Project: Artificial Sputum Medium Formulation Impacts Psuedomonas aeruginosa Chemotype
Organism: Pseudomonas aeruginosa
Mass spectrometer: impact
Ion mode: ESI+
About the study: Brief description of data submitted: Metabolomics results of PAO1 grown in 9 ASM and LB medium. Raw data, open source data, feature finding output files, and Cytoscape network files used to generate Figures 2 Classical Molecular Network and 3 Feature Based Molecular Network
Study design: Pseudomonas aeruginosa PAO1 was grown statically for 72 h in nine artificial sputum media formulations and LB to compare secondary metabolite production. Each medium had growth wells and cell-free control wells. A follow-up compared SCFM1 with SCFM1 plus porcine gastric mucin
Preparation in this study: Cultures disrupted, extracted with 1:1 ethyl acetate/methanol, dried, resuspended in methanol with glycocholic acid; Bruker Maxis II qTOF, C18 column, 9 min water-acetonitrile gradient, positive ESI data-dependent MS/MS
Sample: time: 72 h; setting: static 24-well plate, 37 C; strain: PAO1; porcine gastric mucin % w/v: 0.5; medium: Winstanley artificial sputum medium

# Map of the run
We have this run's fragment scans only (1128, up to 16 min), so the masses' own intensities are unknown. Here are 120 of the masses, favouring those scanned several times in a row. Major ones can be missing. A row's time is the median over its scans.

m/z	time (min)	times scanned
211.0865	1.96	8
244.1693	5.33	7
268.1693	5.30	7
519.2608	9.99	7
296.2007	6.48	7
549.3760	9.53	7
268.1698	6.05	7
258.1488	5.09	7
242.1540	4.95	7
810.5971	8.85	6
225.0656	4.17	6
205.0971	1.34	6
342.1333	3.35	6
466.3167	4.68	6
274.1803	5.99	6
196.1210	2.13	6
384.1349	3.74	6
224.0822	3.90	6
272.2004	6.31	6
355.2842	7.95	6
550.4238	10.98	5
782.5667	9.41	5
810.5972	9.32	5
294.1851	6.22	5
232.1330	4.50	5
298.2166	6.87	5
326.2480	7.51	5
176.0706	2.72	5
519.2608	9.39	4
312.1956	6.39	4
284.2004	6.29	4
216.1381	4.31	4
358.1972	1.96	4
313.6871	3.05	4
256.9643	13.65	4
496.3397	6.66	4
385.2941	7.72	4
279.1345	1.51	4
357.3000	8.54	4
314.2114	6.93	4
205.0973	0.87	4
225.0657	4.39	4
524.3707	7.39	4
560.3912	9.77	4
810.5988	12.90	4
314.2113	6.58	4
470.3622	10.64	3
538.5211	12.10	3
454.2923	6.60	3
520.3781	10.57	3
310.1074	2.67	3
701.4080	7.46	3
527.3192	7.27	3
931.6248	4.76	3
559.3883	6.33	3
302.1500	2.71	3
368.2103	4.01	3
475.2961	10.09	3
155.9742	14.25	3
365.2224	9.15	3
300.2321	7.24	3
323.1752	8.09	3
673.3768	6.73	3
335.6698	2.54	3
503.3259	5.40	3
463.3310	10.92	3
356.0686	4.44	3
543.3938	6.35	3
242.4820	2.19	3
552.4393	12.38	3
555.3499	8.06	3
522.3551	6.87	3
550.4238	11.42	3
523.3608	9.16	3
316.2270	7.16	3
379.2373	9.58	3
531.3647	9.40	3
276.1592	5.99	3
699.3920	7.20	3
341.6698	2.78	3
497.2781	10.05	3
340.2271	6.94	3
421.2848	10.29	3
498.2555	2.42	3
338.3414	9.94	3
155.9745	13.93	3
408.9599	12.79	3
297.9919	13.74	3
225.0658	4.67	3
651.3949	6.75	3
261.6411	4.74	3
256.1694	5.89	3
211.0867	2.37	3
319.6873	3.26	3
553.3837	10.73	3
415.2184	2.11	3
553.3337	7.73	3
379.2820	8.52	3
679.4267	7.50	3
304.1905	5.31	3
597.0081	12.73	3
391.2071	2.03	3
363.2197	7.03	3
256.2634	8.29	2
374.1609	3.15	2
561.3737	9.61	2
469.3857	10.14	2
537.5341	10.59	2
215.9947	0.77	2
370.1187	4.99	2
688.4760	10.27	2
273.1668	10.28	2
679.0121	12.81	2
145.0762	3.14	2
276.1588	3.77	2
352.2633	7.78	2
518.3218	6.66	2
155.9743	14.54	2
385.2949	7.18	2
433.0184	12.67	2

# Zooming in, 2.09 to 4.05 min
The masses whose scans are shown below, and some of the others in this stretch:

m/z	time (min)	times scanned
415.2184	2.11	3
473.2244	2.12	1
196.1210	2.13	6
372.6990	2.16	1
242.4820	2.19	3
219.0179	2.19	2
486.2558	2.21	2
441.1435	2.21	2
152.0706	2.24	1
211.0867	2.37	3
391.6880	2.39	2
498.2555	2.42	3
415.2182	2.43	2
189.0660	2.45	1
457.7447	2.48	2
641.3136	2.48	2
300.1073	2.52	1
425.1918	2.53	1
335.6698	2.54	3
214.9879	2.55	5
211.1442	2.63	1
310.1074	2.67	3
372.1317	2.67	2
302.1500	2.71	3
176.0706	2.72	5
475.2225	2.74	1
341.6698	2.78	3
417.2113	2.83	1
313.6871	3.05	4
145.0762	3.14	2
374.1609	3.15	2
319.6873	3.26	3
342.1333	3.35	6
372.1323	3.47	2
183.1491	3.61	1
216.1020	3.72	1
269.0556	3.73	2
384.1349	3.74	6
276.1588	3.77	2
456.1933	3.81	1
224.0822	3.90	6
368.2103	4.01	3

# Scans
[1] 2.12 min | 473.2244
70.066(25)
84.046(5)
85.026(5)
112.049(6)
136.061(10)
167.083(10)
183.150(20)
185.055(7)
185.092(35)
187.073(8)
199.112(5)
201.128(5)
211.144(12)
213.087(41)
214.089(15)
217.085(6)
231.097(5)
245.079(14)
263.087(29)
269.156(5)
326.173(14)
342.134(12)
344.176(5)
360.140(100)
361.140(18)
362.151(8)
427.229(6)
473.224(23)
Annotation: C20H33N4O9+; most likely C20H32N4O9 as [M+H]+. No structure assigned.
Fragment ions:
- 473.224 C20H33N4O9+ (precursor)
- 361.140 C18H21N2O6+
- 360.140 C14H22N3O8+ (loss of C6H11NO)
- 342.134 C19H20NO5+
- 263.087 C9H15N2O7+
- 231.097 C9H15N2O5+
- 217.085 C13H13O3+
- 213.087 C9H13N2O4+
- 211.144 C11H19N2O2+
- 201.128 C14H17O+
- 199.112 C14H15O+
- 185.092 C8H13N2O3+
- 185.055 C7H9N2O4+
- 183.150 C10H19N2O+
Structure candidates for C20H32N4O9 [M+H]+, most likely first:
- 11% CCC(C)C(N)C(=O)N1CCCC1C(=O)NC(CC(=O)O)C(=O)NC(CCC(=O)O)C(=O)O (in silico)
- 6% CC(C)CC(N)C(=O)N1CCCC1C(=O)NC(CC(=O)O)C(=O)NC(CCC(=O)O)C(=O)O (in silico)
- 83% not listed

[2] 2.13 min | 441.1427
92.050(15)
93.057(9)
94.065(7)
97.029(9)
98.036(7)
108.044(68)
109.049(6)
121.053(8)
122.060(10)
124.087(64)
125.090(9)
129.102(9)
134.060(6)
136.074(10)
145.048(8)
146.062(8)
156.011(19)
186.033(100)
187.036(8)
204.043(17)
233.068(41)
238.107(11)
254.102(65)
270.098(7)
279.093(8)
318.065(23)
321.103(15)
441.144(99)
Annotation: [M+H]+ of C18H24N4O7S, probably Cc1cc(C)nc(NS(=O)(=O)c2ccc(NC3OC(CO)C(O)C(O)C3O)cc2)n1.
Fragment ions:
- 441.144 C18H25N4O7S+ (precursor)
- 321.103 C16H19NO4S+•
- 318.065 C12H16NO7S+ (*S(=O)(=O)c1ccc(NC2OC(CO)C(O)C(O)C2O)cc1)
- 279.093 C8H15N4O7+ (loss of C10H10S)
- 254.102 C12H16NO5+ (*c1ccc(NC2OC(CO)C(O)C(O)C2O)cc1)
- 238.107 C12H16NO4+
- 233.068 C12H11NO4+•
- 204.043 C6H10N3O3S+
- 156.011 C6H6NO2S+
- 134.060 C8H8NO+
- 129.102 C6H13N2O+
- 124.087 C6H10N3+ (*Nc1nc(C)cc(C)n1)
- 122.060 C7H8NO+
- 108.044 C6H6NO+
- 97.029 C5H5O2+
- 94.065 C6H8N+
- 92.050 C6H6N+
Structure candidates for C18H24N4O7S [M+H]+, most likely first:
- 74% Cc1cc(C)nc(NS(=O)(=O)c2ccc(NC3OC(CO)C(O)C(O)C3O)cc2)n1
- 26% not listed

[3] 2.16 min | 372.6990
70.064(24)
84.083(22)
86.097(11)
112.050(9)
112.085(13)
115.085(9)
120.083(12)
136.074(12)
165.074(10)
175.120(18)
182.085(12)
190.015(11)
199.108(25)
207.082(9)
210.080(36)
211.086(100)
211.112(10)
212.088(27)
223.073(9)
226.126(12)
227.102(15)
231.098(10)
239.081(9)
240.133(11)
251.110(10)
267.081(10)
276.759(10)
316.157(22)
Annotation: Low-mass fragments fit 112.050 C4H6N3O+, 70.064 C4H8N+. Often a marker: 70.064 (proline immonium); isomers are possible.

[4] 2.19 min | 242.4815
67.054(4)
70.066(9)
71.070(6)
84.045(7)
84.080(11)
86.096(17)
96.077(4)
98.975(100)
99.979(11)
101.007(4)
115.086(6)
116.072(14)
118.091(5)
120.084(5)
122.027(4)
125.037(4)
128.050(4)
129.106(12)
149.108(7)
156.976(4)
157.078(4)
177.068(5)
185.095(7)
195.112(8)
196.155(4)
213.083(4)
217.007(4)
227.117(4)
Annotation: Unassigned.

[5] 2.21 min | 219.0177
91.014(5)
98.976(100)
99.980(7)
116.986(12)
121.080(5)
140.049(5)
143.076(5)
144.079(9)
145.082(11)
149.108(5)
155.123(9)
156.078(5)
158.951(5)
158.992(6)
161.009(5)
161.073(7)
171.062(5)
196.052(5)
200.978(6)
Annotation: Reads as inorganic or metal-containing ion.

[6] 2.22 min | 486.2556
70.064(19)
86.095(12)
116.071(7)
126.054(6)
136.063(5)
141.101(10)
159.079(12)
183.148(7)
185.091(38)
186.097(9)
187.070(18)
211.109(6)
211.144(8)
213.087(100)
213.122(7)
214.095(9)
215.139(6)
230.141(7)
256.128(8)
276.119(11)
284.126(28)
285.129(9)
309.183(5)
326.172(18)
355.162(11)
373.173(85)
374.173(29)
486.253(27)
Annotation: C21H36N5O8+; most likely C21H35N5O8 as [M+H]+. No structure assigned. Class: Polypeptides.
Fragment ions:
- 486.253 C21H36N5O8+ (precursor)
- 284.126 C14H20O6+•
- 276.119 C10H18N3O6+
- 256.128 C11H18N3O4+
- 215.139 C10H19N2O3+
- 213.122 C10H17N2O3+
- 213.087 C9H13N2O4+
- 211.144 C11H19N2O2+
- 187.070 C5H9N5O3+•
- 185.091 C8H13N2O3+
- 159.079 C9H9N3+•
- 141.101 C7H13N2O+
- 116.071 C5H10NO2+

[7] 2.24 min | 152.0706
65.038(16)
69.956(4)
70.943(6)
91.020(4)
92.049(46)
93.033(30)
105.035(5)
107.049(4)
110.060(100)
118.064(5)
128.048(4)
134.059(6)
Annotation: [M+H]+ of C8H9NO2, probably Acetaminophen, CC(=O)Nc1ccc(O)cc1.
Fragment ions:
- 134.059 C8H8NO+ (loss of H2O)
- 110.060 C6H8NO+ (loss of C2H2O)
- 93.033 C6H5O+ (*c1ccc(O)cc1)
- 92.049 C6H6N+ (loss of C2H4O2)
- 65.038 C5H5+ (loss of C3H5NO2)
Structure candidates for C8H9NO2 [M+H]+, most likely first:
- 89% Acetaminophen, CC(=O)Nc1ccc(O)cc1
- 11% not listed

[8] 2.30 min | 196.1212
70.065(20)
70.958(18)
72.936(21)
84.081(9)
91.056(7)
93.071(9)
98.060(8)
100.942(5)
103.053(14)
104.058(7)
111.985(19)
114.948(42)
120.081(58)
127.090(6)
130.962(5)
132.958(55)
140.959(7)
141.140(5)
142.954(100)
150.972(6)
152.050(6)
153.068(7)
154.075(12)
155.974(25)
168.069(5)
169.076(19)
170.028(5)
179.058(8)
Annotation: Mass differences fit C3H6 to 154.075. Low-mass fragments fit 120.081 C8H10N+. Often a marker: 120.081 (phenylalanine immonium); isomers are possible.

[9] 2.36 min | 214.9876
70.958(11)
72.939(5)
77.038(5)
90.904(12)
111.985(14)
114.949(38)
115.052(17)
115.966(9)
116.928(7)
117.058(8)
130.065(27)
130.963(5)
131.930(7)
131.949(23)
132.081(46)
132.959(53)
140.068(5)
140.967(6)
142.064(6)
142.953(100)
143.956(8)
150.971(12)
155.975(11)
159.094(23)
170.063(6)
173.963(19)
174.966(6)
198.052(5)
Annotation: Likely iron adduct ion: FeC6H9NO4+.

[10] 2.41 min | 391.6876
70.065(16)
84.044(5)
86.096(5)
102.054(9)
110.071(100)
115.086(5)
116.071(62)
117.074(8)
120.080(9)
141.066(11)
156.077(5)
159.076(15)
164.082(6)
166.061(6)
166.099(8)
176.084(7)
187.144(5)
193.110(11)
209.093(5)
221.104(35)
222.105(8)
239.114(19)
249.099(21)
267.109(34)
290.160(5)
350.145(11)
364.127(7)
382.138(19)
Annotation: Low-mass fragments fit 159.076 C6H11N2O3+, 116.071 C5H10NO2+, 115.086 C5H11N2O+, 110.071 C5H8N3+, 102.054 C4H8NO2+, 86.096 C5H12N+, 84.044 C4H6NO+, 70.065 C4H8N+. Often a marker: 110.071 (histidine immonium), 70.065 (proline immonium); isomers are possible.

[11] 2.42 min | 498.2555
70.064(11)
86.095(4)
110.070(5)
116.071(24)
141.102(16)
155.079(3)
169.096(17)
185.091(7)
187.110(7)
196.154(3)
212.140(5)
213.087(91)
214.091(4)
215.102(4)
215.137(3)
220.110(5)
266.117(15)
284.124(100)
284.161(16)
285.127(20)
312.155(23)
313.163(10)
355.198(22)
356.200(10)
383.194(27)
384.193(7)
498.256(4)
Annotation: C22H36N5O8+; most likely C22H35N5O8 as [M+H]+. No structure assigned. Class: Polypeptides.
Fragment ions:
- 498.256 C22H36N5O8+ (precursor)
- 384.193 C21H26N3O4+
- 355.198 C16H27N4O5+ (loss of C6H9NO3)
- 312.155 C14H22N3O5+ (loss of C8H14N2O3)
- 284.161 C13H22N3O4+
- 284.124 C12H18N3O5+
- 266.117 C17H16NO2+
- 213.087 C9H13N2O4+
- 212.140 C10H18N3O2+
- 185.091 C8H13N2O3+
- 169.096 C6H11N5O+•
- 141.102 C7H13N2O+
- 116.071 C5H10NO2+
- 70.064 C4H8N+
Structure candidates for C22H35N5O8 [M+H]+, most likely first:
- 20% CC(N)C(=O)N1CCCC1C(=O)NC(CC(=O)O)C(=O)NC(C(=O)N1CCCC1C(=O)O)C(C)C (in silico)
- 80% not listed

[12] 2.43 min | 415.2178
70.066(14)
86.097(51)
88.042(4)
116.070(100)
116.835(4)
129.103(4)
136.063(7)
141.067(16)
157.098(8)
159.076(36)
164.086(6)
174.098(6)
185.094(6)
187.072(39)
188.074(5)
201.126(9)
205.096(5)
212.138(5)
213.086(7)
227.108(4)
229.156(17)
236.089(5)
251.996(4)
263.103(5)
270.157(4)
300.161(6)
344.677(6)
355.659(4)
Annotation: Ion formula probably C18H31N4O7+.
Fragment ions:
- 205.096 C11H13N2O2+
- 187.072 C7H11N2O4+
- 159.076 C6H11N2O3+
- 157.098 C7H13N2O2+
- 129.103 C6H13N2O+
- 116.070 C5H10NO2+
- 86.097 C5H12N+
- 70.066 C4H8N+

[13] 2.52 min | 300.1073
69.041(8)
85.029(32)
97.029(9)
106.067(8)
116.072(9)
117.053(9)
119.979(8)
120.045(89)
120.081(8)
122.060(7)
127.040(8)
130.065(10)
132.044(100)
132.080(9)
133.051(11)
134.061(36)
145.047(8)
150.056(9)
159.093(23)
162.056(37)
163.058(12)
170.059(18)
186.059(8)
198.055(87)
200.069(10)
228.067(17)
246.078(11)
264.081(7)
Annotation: C13H18NO7+; most likely C13H17NO7 as [M+H]+. No structure assigned.
Fragment ions:
- 198.055 C12H8NO2+
- 170.059 C11H8NO+
- 134.061 C8H8NO+ (loss of C5H10O6)
- 133.051 C8H7NO+•
- 132.080 C9H10N+ (loss of C4H8O7)
- 132.044 C8H6NO+ (loss of C5H12O6)
- 130.065 C9H8N+ (loss of C4H10O7)
- 122.060 C7H8NO+ (loss of C6H10O6)
- 120.081 C8H10N+ (loss of C5H8O7)
- 120.045 C7H6NO+ (loss of C6H12O6)
- 97.029 C5H5O2+
- 85.029 C4H5O2+
Structure candidates for C13H17NO7 [M+H]+, most likely first:
- 41% O=C(O)c1ccccc1NC1OC(CO)C(O)C(O)C1O
- 14% 2-[(3,4,5,6-tetrahydroxy-2-oxohexyl)amino]benzoic acid, O=C(O)c1ccccc1NCC(=O)C(O)C(O)C(O)CO
- 45% not listed

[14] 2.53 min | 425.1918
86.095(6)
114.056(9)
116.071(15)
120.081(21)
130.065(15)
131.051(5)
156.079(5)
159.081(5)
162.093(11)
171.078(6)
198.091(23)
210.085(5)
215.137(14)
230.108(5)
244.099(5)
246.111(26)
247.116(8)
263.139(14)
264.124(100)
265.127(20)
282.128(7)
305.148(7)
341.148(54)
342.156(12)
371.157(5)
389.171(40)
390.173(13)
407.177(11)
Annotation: C20H29N2O8+; most likely C20H28N2O8 as [M+H]+. No structure assigned.
Fragment ions:
- 389.171 C20H25N2O6+ (loss of 2 H2O)
- 342.156 C16H24NO7+ (loss of C4H5NO)
- 341.148 C19H21N2O4+
- 305.148 C16H21N2O4+ (loss of C4H8O4)
- 264.124 C14H18NO4+ (loss of C6H11NO4)
- 263.139 C14H19N2O3+ (loss of C6H10O5)
- 198.091 C13H12NO+
- 130.065 C9H8N+
- 120.081 C8H10N+
- 116.071 C5H10NO2+
Structure candidates for C20H28N2O8 [M+H]+, most likely first:
- 19% O=C(CNC(Cc1ccccc1)C(=O)N1CCCC1C(=O)O)C(O)C(O)C(O)CO (in silico)
- 4% O=C(O)C1CCCN1C(=O)C(Cc1ccccc1)NCC1(O)OC(CO)C(O)C1O (in silico)
- 77% not listed

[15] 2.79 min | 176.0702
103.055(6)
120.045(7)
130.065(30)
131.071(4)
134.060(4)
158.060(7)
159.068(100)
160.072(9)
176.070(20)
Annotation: C10H10NO2+; most likely C10H9NO2 as [M+H]+. No structure assigned. Class: Quinolines and derivatives.
Fragment ions:
- 176.070 C10H10NO2+ (precursor)
- 159.068 C10H9NO+•
- 158.060 C10H8NO+ (loss of H2O)
- 134.060 C8H8NO+ (loss of C2H2O)
- 130.065 C9H8N+ (loss of CH2O2)
- 120.045 C7H6NO+ (loss of C3H4O)
- 103.055 C8H7+ (loss of C2H3NO2)
Structure candidates for C10H9NO2 [M+H]+, most likely first:
- 46% 1-hydroxy-2-methylquinolin-4-one, Cc1cc(=O)c2ccccc2n1O
- 54% not listed

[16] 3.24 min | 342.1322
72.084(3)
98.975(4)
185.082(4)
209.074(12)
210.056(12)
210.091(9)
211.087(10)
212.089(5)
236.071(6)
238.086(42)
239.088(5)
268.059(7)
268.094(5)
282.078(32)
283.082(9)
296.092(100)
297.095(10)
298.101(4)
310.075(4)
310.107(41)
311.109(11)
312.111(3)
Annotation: Ion formula C19H20NO5+; adduct and structure open.
Fragment ions:
- 310.107 C18H16NO4+ (loss of CH4O)
- 296.092 C17H14NO4+ (loss of C2H6O)
- 268.059 C15H10NO4+ (loss of C4H10O)
- 238.086 C15H12NO2+ (loss of C4H8O3)
- 236.071 C15H10NO2+ (loss of C4H10O3)
- 210.091 C14H12NO+ (loss of C5H8O4)
- 210.056 C13H8NO2+ (loss of C6H12O3)

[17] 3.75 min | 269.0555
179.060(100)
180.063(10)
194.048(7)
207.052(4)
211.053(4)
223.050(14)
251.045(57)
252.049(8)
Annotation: Formula C14H8N2O4, ion [M+H]+. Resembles Phenazine-1,6-dicarboxylic acid (O=C(O)c1cccc2nc3c(C(=O)O)cccc3nc12) but not peak for peak; possibly an isomer.
Fragment ions:
- 223.050 C13H7N2O2+ (loss of CH2O2)
- 179.060 C12H7N2+ (loss of C2H2O4)

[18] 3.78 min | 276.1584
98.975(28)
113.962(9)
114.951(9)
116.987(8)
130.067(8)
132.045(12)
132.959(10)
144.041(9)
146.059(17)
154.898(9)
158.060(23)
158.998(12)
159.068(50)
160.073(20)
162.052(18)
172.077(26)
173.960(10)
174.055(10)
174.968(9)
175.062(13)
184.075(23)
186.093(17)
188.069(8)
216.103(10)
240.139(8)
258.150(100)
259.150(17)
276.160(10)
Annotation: Ion formula C16H22NO3+; adduct and structure open.
Fragment ions:
- 276.160 C16H22NO3+ (precursor)
- 258.150 C16H20NO2+ (loss of H2O)
- 240.139 C16H18NO+ (loss of 2 H2O)
- 188.069 C11H10NO2+ (loss of C5H12O)
- 175.062 C10H9NO2+•
- 174.055 C10H8NO2+ (loss of C6H14O)
- 159.068 C10H9NO+•
- 158.060 C10H8NO+ (loss of C6H14O2)
- 146.059 C9H8NO+ (loss of C7H14O2)
Structure candidates for C16H21NO3 [M+H]+, most likely first:
- 15% 3-Heptyl-3-hydroxy-2,4(1H,3H)-quinoline-dione, CCCCCCCC1(O)C(=O)c2ccccc2N=C1O
- 3% CCC(O)C(O)CCCc1cc(=O)c2ccccc2[nH]1 (in silico)
- 82% not listed

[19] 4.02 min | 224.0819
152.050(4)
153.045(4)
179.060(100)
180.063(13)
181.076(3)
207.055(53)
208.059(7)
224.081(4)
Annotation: [M+H]+, C13H9N3O, NC(=O)c1cccc2nc3ccccc3nc12, phenazine-1-carboxamide [level 2] Stereochemistry is not determined.
Fragment ions:
- 224.081 C13H10N3O+ (precursor)
- 207.055 C13H7N2O+ (loss of NH3)
- 179.060 C12H7N2+ (loss of CH3NO)
- 152.050 C11H6N+ (loss of C2H4N2O)

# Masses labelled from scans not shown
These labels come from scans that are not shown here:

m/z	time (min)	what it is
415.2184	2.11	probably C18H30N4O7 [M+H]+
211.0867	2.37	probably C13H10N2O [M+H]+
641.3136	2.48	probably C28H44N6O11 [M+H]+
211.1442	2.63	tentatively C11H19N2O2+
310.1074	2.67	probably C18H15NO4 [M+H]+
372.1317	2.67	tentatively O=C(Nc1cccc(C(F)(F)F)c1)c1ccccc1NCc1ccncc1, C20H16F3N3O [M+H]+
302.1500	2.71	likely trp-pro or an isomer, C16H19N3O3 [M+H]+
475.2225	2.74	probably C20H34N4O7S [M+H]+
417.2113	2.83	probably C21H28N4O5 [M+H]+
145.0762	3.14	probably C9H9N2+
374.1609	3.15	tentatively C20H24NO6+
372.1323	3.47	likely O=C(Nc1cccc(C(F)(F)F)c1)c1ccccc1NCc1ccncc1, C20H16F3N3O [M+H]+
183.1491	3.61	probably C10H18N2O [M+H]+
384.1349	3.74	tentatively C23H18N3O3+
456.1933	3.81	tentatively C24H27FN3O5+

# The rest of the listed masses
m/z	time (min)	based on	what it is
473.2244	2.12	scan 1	probably C20H32N4O9 [M+H]+
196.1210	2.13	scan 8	unknown
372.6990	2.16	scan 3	unknown
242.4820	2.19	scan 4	unknown
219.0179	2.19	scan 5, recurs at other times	probably an inorganic or metal-containing ion (perhaps background, or a peak's tail)
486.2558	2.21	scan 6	probably C21H35N5O8 [M+H]+
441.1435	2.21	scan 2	likely Cc1cc(C)nc(NS(=O)(=O)c2ccc(NC3OC(CO)C(O)C(O)C3O)cc2)n1, C18H24N4O7S [M+H]+
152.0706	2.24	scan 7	likely Acetaminophen, C8H9NO2 [M+H]+
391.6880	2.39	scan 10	unknown
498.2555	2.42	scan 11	probably C22H35N5O8 [M+H]+
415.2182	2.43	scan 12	tentatively C18H31N4O7+
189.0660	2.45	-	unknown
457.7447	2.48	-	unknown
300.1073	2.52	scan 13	probably C13H17NO7 [M+H]+
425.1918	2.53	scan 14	probably C20H28N2O8 [M+H]+
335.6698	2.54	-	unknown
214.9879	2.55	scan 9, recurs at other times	probably an iron adduct ion (perhaps background, or a peak's tail)
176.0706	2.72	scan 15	probably C10H9NO2 [M+H]+
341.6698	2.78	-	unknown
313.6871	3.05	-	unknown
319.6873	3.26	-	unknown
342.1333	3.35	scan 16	C19H20NO5+
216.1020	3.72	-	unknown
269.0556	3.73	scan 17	tentatively Phenazine-1,6-dicarboxylic acid or an isomer, C14H8N2O4 [M+H]+
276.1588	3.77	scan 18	C16H22NO3+
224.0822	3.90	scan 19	putatively phenazine-1-carboxamide, C13H9N3O [M+H]+
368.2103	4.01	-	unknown